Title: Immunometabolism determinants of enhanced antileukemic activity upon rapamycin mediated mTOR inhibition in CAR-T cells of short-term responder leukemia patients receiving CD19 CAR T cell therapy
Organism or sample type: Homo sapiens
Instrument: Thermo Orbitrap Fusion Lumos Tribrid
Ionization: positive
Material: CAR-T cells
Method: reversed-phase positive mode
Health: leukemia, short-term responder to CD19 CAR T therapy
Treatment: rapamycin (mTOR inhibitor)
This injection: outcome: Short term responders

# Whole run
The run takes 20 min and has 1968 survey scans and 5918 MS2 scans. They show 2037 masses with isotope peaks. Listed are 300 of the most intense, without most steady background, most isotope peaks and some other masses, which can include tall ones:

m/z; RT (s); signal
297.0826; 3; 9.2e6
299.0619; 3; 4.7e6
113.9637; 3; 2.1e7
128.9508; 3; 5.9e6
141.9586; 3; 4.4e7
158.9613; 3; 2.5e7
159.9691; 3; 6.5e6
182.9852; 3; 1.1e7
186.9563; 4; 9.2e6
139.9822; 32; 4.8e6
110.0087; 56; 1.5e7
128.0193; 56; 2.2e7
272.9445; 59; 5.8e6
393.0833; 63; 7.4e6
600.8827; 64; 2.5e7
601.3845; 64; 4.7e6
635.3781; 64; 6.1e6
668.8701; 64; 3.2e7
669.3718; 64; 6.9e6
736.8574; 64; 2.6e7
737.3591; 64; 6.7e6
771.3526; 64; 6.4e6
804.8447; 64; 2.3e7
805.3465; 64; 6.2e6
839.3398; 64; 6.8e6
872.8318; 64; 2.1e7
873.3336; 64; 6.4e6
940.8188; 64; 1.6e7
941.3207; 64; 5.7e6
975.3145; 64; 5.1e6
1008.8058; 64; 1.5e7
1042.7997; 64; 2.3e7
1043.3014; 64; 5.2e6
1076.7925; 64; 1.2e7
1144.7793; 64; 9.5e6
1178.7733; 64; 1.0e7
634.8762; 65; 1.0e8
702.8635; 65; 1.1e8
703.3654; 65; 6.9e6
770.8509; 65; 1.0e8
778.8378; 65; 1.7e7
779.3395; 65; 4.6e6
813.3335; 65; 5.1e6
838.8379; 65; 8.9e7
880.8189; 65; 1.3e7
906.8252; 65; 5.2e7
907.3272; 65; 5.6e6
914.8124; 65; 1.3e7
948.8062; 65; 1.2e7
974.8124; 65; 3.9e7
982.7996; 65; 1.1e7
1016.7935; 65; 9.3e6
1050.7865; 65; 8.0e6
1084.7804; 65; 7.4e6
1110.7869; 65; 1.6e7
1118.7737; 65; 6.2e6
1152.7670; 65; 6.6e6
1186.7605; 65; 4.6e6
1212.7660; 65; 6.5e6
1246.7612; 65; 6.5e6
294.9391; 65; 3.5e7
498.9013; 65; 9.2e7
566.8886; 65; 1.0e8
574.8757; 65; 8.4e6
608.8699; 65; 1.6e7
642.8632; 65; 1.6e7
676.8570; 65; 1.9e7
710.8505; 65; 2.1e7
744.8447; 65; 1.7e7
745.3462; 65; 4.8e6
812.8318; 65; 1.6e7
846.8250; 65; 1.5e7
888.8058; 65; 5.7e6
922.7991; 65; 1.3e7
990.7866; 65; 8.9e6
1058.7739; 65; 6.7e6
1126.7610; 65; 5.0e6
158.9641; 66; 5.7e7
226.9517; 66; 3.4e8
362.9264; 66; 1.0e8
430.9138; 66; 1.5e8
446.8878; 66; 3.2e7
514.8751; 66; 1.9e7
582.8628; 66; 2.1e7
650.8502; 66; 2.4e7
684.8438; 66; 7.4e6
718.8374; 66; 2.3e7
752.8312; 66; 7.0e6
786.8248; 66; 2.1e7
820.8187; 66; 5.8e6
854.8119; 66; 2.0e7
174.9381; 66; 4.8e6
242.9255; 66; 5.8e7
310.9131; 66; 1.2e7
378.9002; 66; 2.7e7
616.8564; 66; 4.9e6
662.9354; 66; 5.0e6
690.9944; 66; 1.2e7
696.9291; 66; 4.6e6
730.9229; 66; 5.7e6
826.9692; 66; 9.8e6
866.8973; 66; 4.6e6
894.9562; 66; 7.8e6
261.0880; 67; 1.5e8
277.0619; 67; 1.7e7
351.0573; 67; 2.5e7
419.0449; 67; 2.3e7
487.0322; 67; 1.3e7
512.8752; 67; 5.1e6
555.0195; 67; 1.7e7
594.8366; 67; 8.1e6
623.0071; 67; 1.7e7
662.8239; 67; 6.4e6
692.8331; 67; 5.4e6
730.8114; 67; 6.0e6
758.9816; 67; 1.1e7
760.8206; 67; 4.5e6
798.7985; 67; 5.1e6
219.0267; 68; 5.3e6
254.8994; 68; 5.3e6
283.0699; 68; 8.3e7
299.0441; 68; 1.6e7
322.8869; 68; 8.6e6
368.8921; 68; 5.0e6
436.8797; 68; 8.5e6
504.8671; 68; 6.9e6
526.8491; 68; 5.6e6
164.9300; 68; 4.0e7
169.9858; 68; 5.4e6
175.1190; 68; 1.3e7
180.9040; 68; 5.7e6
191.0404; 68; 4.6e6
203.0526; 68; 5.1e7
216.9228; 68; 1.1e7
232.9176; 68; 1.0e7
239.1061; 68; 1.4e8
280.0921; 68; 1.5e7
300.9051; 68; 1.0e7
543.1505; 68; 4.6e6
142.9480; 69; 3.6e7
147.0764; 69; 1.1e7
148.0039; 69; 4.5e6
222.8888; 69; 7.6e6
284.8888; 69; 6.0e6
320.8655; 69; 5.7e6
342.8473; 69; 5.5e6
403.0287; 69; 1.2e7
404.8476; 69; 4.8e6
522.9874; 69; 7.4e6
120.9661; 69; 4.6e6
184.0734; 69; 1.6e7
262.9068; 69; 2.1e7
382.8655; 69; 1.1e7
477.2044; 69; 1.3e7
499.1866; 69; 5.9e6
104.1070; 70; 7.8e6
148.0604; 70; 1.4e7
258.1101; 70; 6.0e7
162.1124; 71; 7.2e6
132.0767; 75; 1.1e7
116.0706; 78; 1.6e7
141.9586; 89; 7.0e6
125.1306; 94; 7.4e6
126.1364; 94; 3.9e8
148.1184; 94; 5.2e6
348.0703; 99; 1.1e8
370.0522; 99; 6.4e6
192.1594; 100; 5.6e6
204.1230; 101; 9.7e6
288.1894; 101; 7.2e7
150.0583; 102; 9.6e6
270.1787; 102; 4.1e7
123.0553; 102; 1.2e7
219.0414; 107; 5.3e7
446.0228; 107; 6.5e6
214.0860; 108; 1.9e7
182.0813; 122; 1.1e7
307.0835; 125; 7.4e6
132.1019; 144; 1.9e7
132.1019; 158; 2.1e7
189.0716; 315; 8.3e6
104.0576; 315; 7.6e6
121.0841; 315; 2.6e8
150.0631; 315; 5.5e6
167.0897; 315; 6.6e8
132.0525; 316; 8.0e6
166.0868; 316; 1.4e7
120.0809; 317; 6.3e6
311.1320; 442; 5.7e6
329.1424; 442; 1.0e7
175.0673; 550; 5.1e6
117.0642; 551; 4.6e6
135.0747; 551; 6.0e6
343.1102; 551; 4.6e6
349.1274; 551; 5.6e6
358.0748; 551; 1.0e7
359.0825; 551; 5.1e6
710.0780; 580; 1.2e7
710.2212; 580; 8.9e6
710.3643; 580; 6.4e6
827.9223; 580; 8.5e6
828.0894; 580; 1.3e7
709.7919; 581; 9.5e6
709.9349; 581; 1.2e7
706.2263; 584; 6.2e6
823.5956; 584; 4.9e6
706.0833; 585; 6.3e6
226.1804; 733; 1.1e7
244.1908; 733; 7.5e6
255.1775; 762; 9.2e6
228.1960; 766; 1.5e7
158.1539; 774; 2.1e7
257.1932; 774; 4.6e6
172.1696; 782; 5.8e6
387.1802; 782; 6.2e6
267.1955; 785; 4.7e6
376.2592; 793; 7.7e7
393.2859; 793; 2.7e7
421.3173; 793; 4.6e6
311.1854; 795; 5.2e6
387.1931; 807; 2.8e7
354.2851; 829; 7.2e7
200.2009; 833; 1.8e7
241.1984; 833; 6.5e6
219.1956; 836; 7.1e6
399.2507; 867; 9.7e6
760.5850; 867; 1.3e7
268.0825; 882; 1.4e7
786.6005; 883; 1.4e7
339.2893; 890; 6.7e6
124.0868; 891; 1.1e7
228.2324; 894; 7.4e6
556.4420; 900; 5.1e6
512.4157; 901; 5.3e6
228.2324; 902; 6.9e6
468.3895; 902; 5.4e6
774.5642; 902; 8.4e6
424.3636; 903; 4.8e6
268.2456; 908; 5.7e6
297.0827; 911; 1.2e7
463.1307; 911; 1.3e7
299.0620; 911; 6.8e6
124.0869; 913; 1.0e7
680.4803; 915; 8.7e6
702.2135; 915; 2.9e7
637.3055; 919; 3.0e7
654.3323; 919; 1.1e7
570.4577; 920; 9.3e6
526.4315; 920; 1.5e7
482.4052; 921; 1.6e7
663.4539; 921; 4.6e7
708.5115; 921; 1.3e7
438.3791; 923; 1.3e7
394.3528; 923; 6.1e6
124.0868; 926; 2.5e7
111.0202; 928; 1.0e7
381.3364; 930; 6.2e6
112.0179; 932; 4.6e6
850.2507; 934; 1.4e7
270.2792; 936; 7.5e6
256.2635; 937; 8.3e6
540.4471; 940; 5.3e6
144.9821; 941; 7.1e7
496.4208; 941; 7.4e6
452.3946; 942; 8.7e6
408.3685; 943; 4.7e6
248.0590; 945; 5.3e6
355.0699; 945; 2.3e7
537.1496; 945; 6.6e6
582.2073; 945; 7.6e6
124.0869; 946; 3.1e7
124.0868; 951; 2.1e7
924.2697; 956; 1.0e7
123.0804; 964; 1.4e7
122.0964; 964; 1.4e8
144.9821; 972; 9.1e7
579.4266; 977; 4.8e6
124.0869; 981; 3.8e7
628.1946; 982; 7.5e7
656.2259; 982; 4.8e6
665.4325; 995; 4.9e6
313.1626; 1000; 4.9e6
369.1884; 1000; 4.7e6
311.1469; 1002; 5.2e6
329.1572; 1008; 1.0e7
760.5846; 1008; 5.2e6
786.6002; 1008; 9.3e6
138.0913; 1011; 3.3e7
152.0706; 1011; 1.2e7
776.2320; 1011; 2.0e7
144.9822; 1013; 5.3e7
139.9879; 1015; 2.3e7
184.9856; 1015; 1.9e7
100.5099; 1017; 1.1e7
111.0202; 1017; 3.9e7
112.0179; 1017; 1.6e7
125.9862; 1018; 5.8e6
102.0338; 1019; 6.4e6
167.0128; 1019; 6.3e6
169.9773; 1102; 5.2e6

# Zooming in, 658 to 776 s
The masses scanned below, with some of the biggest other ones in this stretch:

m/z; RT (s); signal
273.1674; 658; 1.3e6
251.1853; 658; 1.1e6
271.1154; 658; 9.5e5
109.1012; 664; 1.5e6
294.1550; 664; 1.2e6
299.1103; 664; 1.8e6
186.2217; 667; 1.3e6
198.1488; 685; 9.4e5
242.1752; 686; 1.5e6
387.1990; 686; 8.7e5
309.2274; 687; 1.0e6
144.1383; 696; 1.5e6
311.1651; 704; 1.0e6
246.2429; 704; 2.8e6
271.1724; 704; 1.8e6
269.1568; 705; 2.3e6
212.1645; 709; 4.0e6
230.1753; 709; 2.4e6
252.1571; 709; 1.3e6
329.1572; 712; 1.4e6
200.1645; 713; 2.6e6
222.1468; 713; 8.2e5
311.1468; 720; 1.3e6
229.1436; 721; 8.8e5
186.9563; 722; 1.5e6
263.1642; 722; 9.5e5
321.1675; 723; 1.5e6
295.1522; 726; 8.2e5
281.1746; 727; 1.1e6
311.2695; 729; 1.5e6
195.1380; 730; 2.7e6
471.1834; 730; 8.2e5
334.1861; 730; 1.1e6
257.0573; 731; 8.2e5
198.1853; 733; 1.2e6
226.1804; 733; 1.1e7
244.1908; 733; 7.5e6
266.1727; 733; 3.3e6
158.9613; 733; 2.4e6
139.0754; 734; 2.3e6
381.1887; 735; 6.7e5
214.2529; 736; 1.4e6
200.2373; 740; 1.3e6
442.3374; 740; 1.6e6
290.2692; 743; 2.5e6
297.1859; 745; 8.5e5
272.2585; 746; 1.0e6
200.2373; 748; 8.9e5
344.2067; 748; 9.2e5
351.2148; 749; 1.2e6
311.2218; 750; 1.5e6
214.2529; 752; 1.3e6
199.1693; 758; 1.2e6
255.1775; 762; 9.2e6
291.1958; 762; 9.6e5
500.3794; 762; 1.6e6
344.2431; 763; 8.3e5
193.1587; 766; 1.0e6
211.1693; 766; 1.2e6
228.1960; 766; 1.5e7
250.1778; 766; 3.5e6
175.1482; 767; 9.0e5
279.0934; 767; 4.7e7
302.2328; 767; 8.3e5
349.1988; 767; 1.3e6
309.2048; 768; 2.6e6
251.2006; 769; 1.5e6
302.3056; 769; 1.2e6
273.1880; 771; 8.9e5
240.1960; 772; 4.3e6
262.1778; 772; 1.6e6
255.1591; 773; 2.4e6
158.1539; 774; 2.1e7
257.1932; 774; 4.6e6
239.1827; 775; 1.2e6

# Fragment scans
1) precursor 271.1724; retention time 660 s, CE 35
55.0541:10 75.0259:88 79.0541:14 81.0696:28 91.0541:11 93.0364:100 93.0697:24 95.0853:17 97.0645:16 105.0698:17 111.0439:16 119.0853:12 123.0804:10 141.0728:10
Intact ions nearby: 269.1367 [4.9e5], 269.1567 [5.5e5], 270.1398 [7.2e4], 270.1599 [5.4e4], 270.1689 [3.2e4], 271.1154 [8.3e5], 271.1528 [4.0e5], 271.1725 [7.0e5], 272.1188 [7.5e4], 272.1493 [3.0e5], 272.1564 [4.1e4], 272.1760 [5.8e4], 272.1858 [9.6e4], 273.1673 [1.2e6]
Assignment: Ranked ion formulas (unconfirmed): C15H27O2S+, score 0.83. Small ions: 111.0439 C6H7O2+, 97.0645 C6H9O+, 95.0853 C7H11+, 93.0697 C7H9+, 81.0696 C6H9+. The spectrum may be mixed.

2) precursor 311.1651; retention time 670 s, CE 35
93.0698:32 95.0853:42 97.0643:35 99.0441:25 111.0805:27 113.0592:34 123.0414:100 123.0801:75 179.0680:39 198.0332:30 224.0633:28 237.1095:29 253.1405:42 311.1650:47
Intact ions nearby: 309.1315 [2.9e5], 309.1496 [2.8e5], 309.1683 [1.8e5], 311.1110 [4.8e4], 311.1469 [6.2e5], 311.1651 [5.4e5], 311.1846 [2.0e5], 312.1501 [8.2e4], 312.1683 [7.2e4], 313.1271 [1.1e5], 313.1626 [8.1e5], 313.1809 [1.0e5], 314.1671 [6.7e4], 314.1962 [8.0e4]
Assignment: Small ions: 123.0801 C8H11O+, 113.0592 C6H9O2+, 97.0643 C6H9O+, 95.0853 C7H11+, 93.0698 C7H9+. The spectrum may be mixed.

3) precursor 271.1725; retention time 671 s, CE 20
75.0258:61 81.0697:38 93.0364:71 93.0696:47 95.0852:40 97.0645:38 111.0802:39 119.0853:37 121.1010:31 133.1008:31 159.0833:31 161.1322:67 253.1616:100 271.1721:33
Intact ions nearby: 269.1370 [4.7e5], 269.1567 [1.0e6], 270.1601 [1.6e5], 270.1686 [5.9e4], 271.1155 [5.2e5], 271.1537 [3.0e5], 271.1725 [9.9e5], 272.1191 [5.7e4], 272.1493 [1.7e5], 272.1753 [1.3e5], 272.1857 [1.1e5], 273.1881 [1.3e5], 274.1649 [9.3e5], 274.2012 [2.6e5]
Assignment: Formula only (level 4): ion C15H27O2S+; adduct uncertain.

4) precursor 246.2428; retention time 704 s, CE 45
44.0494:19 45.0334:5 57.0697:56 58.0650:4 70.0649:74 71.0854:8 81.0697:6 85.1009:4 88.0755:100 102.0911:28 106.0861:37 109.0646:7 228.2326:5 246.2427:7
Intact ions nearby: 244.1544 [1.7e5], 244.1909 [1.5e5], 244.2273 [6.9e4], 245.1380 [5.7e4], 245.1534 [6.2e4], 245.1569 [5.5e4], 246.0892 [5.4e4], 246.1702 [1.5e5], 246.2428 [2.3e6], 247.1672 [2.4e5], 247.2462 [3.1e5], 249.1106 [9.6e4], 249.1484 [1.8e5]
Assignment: Ion formula C14H32NO2+; adduct and structure open.

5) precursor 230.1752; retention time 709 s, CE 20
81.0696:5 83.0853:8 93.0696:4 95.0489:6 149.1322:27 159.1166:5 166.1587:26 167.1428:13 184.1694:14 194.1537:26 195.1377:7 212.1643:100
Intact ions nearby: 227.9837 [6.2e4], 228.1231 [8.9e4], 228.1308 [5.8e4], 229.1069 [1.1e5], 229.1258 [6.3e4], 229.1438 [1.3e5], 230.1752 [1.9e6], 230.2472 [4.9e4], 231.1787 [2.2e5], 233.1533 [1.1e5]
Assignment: Ion C12H24NO3+, likely [M+H]+ of C12H23NO3; structure open. Class: Fatty Acyls.
Possible structures for C12H23NO3 [M+H]+ (probability):
0.21 12-amino-12-oxododecanoic acid, NC(=O)CCCCCCCCCCC(=O)O (in silico)
0.79 none of these

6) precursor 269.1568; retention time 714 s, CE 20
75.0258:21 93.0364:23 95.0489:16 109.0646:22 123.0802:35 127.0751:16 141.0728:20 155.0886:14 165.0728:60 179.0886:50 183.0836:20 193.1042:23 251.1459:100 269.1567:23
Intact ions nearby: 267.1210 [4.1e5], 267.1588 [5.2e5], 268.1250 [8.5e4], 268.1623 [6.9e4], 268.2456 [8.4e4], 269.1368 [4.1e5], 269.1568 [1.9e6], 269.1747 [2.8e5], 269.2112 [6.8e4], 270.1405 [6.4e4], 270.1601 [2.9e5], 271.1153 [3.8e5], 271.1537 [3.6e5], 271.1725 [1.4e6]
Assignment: The ion is best explained as C15H25O2S+.

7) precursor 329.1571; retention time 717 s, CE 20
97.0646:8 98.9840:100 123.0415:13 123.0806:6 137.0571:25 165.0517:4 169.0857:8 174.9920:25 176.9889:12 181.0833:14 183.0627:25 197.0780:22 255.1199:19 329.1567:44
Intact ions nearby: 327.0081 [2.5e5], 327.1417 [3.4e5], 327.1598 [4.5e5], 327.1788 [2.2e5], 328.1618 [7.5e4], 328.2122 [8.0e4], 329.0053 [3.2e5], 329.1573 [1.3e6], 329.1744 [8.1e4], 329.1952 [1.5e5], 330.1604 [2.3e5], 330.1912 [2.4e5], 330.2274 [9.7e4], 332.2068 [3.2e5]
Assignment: Tentative composition C14H26NaO7+. Another ion of the same compound would help confirm this.

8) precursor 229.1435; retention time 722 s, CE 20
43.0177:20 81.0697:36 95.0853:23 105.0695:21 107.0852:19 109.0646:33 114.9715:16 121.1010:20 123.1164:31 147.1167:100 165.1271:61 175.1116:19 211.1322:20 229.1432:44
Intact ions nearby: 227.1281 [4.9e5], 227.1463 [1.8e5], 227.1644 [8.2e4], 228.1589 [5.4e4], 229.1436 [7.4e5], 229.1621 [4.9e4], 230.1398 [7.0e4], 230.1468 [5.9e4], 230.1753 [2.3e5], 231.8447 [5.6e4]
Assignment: Likely the lipid FA 12:2;O2 (C12H20O4, [M+H]+).

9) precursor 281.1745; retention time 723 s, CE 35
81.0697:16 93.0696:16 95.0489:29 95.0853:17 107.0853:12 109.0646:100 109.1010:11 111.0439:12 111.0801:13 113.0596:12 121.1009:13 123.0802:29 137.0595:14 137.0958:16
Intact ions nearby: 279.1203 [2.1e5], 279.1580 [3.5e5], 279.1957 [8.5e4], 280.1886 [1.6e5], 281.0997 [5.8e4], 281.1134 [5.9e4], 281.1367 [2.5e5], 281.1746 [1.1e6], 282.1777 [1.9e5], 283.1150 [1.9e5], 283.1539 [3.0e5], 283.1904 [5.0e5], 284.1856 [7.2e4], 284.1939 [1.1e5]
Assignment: Ion formula C16H25O4+; adduct and structure open.
Possible structures for C16H24O4 [M+H]+ (probability):
0.07 CC1CCCC=CC2CC(O)CC2C(O)C=CC(=O)O1
0.05 5-dehydrofumagillol, COC1C(=O)CCC2(CO2)C1C1(C)OC1CC=C(C)C
0.05 CC(C)C1=CC2OC3(CCC(=O)CC3)OOC2(C)CC1
0.83 none of these

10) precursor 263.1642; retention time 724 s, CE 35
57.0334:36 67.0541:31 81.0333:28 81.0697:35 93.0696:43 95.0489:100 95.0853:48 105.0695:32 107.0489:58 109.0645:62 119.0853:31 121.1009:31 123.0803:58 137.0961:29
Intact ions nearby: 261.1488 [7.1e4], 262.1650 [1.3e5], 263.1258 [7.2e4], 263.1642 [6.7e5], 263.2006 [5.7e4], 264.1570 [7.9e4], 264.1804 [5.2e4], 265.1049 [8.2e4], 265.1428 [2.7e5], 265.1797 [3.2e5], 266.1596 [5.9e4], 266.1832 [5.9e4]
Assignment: Ion formula C16H23O3+; adduct and structure open.

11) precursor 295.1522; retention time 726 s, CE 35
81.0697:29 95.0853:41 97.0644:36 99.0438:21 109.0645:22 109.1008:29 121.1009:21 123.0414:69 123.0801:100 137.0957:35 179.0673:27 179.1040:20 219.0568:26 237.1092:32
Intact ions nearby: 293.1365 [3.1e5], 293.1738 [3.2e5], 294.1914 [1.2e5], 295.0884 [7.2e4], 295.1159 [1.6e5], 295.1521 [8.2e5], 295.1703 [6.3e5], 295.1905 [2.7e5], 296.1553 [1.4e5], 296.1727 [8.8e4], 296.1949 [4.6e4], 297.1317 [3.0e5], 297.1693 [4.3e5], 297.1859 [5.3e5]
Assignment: Ranked ion formulas (unconfirmed): C14H24NaO5+, score 0.11. Small ions: 137.0957 C9H13O+, 123.0801 C8H11O+, 109.1008 C8H13+, 97.0644 C6H9O+, 95.0853 C7H11+. The spectrum may be mixed.

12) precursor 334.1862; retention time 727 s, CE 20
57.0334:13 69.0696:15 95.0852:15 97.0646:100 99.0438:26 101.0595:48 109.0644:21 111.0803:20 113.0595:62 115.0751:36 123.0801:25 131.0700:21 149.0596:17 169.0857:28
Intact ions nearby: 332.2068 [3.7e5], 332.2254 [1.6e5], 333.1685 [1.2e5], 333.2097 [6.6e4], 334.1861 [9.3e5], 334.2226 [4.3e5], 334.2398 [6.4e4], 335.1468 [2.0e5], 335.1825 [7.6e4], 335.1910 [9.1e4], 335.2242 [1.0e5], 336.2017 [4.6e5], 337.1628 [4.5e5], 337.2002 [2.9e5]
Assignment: Ion formula C15H28NO7+; adduct and structure open.

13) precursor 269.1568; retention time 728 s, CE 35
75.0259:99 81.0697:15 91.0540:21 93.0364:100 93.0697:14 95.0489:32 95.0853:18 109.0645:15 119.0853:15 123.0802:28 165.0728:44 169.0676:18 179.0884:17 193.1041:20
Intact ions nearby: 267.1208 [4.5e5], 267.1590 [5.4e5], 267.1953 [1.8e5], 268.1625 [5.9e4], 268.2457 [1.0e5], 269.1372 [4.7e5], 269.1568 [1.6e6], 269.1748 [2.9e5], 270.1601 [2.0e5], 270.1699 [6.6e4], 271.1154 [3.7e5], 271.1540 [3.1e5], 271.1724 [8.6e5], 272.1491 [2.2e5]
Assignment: Ranked ion formulas (unconfirmed): C15H25O2S+, score 0.84. Small ions: 123.0802 C8H11O+, 95.0853 C7H11+, 95.0489 C6H7O+, 91.0540 C7H7+, 81.0697 C6H9+.

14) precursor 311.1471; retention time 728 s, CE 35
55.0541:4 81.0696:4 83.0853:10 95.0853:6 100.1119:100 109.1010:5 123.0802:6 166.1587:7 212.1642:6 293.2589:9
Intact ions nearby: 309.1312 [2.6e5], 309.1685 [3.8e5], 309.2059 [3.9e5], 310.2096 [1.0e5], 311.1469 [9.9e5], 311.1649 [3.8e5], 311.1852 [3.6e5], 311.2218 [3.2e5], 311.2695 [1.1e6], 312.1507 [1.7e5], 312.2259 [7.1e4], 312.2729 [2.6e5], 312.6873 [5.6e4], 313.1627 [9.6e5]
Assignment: Tentative composition C14H24NaO6+. A better scan would help confirm this. Some main peaks are unassigned, so the spectrum may be mixed. The spectrum may be mixed.

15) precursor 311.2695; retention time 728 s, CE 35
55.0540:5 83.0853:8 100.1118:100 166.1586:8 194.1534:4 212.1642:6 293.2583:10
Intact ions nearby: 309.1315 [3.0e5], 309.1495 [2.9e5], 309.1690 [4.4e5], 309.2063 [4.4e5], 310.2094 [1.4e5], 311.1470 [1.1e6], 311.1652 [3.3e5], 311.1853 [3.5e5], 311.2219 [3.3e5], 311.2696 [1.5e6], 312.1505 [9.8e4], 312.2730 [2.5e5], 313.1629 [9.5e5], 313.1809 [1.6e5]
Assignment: [M+H]+ of C18H34N2O2; best candidate, uncertain: 1,8-diazacycloicosane-9,20-dione, O=C1CCCCCCCCCCC(=O)NCCCCCCN1. The spectrum may be mixed.
Possible structures for C18H34N2O2 [M+H]+ (probability):
0.53 1,8-diazacycloicosane-9,20-dione, O=C1CCCCCCCCCCC(=O)NCCCCCCN1
0.47 none of these

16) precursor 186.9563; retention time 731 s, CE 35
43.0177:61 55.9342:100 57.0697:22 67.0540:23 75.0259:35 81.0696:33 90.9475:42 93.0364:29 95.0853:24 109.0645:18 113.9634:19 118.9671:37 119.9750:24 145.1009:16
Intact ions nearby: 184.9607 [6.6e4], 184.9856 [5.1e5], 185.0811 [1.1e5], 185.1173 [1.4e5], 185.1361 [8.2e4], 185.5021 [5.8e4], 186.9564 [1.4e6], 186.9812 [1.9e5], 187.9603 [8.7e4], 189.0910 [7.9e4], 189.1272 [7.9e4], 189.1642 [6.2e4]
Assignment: Reads as iron adduct ion (FeC4H5NO4+).

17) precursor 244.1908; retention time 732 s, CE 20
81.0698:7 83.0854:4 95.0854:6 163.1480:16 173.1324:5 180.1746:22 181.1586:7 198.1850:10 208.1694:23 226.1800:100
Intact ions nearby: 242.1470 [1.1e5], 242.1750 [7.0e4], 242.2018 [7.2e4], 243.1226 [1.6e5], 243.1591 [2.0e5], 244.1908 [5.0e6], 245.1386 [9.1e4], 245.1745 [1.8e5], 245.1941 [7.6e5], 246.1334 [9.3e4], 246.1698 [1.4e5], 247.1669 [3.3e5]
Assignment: Ion C13H26NO3+, likely [M+H]+ of C13H25NO3; structure open. Class: Fatty Acyls.
Possible structures for C13H25NO3 [M+H]+ (probability):
0.21 13-amino-13-oxotridecanoic acid, NC(=O)CCCCCCCCCCCC(=O)O (in silico)
0.79 none of these

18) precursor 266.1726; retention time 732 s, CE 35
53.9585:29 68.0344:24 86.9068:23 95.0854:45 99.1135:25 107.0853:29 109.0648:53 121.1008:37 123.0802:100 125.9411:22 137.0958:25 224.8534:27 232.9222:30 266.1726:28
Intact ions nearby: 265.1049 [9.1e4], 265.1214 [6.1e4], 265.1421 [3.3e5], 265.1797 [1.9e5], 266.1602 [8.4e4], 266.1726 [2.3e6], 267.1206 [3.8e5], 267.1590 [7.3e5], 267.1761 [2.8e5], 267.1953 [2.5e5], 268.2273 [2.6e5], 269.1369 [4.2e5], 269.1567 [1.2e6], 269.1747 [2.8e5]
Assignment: Comes out with scan 17, and the two masses fit one molecule, C13H25NO3, as [M+H]+ there and [M+Na]+ here. The ion is then C13H25NNaO3+.

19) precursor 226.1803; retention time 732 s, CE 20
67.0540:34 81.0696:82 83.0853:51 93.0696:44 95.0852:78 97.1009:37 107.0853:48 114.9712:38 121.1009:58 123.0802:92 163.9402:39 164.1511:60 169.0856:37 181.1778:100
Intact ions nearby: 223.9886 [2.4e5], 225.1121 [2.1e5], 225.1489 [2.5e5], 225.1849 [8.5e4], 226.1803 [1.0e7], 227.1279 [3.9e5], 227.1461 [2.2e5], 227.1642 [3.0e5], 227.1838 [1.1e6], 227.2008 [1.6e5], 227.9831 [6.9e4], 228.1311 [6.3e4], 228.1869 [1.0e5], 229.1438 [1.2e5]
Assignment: Elutes with scan 17, which has this ion among its fragments, so it may be a piece broken off in the ion source. From this scan alone: Tentative composition C13H24NO2+. A better scan would help confirm this.

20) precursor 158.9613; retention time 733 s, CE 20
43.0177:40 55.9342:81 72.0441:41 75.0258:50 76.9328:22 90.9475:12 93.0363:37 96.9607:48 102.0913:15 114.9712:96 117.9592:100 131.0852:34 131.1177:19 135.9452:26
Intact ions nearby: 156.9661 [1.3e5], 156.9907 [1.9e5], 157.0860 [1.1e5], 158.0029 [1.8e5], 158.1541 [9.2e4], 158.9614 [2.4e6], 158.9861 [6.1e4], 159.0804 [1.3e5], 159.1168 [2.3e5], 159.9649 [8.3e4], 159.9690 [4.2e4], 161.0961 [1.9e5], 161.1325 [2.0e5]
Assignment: Likely salt cluster ion.

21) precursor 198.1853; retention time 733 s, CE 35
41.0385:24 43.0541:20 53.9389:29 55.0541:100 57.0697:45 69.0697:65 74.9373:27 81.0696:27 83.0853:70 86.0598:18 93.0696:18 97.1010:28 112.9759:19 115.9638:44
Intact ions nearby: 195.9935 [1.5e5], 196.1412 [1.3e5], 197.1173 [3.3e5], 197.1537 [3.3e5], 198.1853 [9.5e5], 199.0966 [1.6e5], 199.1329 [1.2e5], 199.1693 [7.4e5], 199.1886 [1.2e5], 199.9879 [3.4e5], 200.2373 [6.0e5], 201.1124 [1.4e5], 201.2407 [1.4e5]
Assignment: Appears at about the same time as scan 17, whose fragments include this mass, so it may be a piece formed before the scan. Without that clue: [M+H]+ of C12H23NO, probably Azacyclotridecan-2-one, O=C1CCCCCCCCCCCN1.
Possible structures for C12H23NO [M+H]+ (probability):
0.73 Azacyclotridecan-2-one, O=C1CCCCCCCCCCCN1
0.27 none of these

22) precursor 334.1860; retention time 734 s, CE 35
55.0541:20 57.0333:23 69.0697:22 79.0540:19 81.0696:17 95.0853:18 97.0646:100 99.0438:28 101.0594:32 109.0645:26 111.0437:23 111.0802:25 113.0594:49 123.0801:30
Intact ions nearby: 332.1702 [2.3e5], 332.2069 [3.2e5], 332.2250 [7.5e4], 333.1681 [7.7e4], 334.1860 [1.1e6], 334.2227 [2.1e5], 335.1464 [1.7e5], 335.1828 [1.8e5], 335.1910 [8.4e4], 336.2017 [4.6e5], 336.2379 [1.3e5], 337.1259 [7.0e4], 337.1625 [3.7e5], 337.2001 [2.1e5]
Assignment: Ion formula C15H28NO7+; adduct and structure open.

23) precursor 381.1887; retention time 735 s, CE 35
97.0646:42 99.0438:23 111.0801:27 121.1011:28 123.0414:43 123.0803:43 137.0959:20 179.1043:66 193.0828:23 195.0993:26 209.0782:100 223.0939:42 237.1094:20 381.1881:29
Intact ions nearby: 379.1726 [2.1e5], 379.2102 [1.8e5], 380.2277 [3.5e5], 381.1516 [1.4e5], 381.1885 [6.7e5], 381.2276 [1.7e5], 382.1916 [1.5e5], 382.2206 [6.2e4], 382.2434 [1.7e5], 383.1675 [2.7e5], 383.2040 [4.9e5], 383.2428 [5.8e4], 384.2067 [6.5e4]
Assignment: Tentative composition C18H30NaO7+. The call may need more than this one scan.

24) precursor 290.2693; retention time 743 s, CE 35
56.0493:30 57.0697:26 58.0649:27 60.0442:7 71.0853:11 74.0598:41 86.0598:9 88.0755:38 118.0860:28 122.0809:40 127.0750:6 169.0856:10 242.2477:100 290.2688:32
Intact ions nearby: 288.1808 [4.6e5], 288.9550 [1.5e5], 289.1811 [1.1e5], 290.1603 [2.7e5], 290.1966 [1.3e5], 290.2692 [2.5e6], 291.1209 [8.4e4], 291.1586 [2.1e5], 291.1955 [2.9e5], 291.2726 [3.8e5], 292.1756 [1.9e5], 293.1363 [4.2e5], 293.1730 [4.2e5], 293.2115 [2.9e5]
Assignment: Ion formula C16H36NO3+; adduct and structure open.

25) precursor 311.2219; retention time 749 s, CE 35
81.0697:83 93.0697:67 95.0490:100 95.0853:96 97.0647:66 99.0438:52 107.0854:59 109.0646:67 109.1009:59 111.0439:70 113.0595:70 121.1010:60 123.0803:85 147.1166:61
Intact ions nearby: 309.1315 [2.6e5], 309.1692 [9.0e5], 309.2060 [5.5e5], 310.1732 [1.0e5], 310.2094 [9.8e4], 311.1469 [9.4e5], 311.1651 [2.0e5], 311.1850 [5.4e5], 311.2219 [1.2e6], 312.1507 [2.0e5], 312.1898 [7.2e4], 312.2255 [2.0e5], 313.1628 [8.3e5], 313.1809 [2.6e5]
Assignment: Ion formula C18H31O4+; adduct and structure open.
Possible structures for C18H30O4 [M+H]+ (probability):
0.24 Sterebin A, CC(=O)C=CC1C(C)(O)C(O)C(O)C2C(C)(C)CCCC21C
0.76 none of these

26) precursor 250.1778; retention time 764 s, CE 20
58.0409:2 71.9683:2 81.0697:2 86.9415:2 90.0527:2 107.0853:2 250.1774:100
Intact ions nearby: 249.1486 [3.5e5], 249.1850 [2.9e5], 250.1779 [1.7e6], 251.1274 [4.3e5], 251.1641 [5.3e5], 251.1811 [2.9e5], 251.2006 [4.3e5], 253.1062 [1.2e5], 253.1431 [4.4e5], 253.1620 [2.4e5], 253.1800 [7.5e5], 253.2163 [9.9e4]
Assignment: [M+Na]+ of C13H25NO2; a weak lead is 13-aminotridec-8-enoic acid, NCCCCC=CCCCCCCC(=O)O or something close to it. Class: Fatty Acyls. Another ion of the same compound would help confirm this.

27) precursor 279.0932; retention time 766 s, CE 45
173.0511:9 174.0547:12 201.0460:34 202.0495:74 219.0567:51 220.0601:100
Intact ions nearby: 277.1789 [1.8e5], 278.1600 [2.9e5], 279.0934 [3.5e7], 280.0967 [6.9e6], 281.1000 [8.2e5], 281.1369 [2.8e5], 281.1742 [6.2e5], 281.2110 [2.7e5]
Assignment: Ion formula C18H16OP+; adduct and structure open. Some main peaks are unassigned, so the spectrum may be mixed.

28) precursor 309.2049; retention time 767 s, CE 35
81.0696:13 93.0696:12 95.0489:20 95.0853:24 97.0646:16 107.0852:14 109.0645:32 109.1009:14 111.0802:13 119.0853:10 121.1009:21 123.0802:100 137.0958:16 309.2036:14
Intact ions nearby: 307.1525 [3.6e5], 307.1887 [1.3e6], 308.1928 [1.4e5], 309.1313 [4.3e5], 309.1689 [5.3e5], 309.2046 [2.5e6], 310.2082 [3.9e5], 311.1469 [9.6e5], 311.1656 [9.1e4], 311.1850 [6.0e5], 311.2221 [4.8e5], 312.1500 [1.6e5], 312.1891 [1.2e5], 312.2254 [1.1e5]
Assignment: Ion formula C18H29O4+; adduct and structure open.

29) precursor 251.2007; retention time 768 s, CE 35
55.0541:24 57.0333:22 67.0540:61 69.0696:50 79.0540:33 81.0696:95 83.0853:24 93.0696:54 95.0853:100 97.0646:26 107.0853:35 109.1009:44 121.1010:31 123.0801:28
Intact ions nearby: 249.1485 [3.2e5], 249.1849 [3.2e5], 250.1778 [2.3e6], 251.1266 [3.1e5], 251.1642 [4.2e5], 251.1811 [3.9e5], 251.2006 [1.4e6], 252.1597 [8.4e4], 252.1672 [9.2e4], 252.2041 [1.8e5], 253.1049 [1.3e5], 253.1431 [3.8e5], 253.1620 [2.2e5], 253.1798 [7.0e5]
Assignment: Ion formula C16H27O2+; adduct and structure open. Class: Fatty Acyls.

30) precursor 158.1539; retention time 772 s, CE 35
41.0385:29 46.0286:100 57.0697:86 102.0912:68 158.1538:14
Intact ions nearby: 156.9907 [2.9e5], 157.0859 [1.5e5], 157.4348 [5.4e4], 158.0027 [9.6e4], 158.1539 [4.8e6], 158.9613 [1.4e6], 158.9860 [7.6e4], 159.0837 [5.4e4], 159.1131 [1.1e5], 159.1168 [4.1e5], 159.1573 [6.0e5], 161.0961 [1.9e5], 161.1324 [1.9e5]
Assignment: Ion C9H20NO+, likely [M+H]+ of C9H19NO; structure open. Class: Carboxylic acids and derivatives.

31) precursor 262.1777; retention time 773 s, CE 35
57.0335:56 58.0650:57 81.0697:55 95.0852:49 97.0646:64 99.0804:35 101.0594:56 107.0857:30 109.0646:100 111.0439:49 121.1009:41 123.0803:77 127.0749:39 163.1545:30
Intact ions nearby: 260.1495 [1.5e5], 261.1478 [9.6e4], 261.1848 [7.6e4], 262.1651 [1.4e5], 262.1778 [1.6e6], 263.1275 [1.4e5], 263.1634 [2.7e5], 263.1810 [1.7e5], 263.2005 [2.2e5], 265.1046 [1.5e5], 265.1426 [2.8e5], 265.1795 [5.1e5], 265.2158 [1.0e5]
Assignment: Ion formula C14H25NNaO2+; adduct and structure open. Another ion of the same compound would help confirm this.

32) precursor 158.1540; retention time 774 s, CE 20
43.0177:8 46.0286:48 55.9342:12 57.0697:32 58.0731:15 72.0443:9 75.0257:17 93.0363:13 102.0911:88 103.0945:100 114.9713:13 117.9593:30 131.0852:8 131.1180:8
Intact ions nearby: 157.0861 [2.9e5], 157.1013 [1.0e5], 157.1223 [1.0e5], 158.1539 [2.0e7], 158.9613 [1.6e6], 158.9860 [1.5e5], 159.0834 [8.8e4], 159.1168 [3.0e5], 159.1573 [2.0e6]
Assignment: Tentative composition C9H20NO+. Some main peaks are unassigned, so the spectrum may be mixed.

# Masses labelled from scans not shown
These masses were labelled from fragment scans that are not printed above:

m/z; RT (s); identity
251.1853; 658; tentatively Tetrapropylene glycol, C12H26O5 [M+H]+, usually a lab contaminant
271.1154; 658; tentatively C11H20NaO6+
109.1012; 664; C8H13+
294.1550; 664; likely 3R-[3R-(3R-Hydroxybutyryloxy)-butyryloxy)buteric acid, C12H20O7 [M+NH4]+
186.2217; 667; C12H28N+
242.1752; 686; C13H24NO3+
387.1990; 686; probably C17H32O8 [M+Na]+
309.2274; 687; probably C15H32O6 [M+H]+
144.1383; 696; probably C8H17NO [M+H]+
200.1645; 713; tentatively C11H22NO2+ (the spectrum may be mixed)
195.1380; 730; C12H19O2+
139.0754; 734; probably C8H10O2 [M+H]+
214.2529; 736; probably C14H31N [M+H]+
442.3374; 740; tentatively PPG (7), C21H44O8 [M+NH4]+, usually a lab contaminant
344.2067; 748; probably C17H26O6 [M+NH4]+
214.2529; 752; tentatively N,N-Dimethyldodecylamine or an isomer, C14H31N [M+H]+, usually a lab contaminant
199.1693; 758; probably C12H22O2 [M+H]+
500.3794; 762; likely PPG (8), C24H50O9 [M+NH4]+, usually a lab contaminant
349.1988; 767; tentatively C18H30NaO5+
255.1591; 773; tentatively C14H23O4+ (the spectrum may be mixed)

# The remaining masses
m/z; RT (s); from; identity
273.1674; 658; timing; probably [M+Na]+ of the molecule that gives 251.1853 (tentatively Tetrapropylene glycol), usually a lab contaminant
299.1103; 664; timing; probably [M+Na]+ of the molecule that gives 294.1550 (C12H20O7)
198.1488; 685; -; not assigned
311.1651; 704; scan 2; not assigned
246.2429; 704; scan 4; C14H32NO2+
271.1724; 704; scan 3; C15H27O2S+
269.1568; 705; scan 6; C15H25O2S+
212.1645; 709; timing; probably [M+H-H2O]+ of the molecule that gives 230.1753 (C12H23NO3)
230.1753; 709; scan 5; probably C12H23NO3 [M+H]+
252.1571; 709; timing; probably [M+Na]+ of the molecule that gives 230.1753 (C12H23NO3)
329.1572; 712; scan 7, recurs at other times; tentatively C14H26NaO7+ (perhaps background, or a peak's tail)
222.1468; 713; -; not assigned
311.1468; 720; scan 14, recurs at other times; tentatively C14H24NaO6+ (the spectrum may be mixed) (perhaps background, or a peak's tail)
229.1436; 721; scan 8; likely FA 12:2;O2, C12H20O4 [M+H]+
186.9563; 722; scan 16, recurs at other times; probably an iron adduct ion (perhaps background, or a peak's tail)
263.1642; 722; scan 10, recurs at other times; C16H23O3+ (perhaps background, or a peak's tail)
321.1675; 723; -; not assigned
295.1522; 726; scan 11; not assigned
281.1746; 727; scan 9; C16H25O4+
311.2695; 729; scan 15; tentatively 1,8-diazacycloicosane-9,20-dione, C18H34N2O2 [M+H]+ (the spectrum may be mixed), usually a lab contaminant
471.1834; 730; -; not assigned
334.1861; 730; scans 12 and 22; C15H28NO7+
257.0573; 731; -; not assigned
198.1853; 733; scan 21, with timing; likely Azacyclotridecan-2-one, C12H23NO [M+H]+, usually a lab contaminant, though it may just be an in-source fragment of the molecule that gives 244.1908 (C13H25NO3)
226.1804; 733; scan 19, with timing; C13H24NO2+, probably an in-source fragment of the molecule that gives 244.1908 (C13H25NO3)
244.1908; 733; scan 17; probably C13H25NO3 [M+H]+
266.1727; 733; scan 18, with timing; probably [M+Na]+ of the molecule that gives 244.1908 (C13H25NO3)
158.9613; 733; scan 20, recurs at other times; probably a salt cluster ion (perhaps background, or a peak's tail)
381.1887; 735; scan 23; tentatively C18H30NaO7+
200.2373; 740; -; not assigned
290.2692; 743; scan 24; C16H36NO3+
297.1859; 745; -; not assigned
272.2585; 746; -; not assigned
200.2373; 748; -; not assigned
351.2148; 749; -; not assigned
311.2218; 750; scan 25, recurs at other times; C18H31O4+ (perhaps background, or a peak's tail)
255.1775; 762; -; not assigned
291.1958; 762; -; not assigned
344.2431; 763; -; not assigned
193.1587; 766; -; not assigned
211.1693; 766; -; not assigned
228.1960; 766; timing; probably [M+H]+ of the molecule that gives 250.1778 (tentatively 13-aminotridec-8-enoic acid or an isomer)
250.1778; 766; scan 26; tentatively 13-aminotridec-8-enoic acid or an isomer, C13H25NO2 [M+Na]+
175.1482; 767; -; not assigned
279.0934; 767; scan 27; probably C18H16OP+ (the spectrum may be mixed)
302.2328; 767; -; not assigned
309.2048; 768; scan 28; C18H29O4+
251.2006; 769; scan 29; C16H27O2+
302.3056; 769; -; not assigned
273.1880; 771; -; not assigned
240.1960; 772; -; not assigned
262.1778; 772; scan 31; probably C14H25NNaO2+
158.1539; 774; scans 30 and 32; probably C9H19NO [M+H]+
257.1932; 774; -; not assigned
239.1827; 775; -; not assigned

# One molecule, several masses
- At 658 s, 2 masses probably come from one molecule, tentatively Tetrapropylene glycol (C12H26O5), usually a lab contaminant: 251.1853 [M+H]+ and 273.1674 [M+Na]+.
- At 664 s, 2 masses probably come from one molecule, likely 3R-[3R-(3R-Hydroxybutyryloxy)-butyryloxy)buteric acid (C12H20O7): 294.1550 [M+NH4]+ and 299.1103 [M+Na]+.
- At 709 s, 3 masses probably come from one molecule, C12H23NO3: 230.1753 [M+H]+, 252.1571 [M+Na]+ and 212.1645 [M+H-H2O]+.
- At 733 s, 3 masses probably come from one molecule, C13H25NO3: 244.1908 [M+H]+, 266.1727 [M+Na]+ and 226.1804 fragment.
- At 766 s, 2 masses probably come from one molecule, tentatively 13-aminotridec-8-enoic acid or an isomer (C13H25NO2): 250.1778 [M+Na]+ and 228.1960 [M+H]+.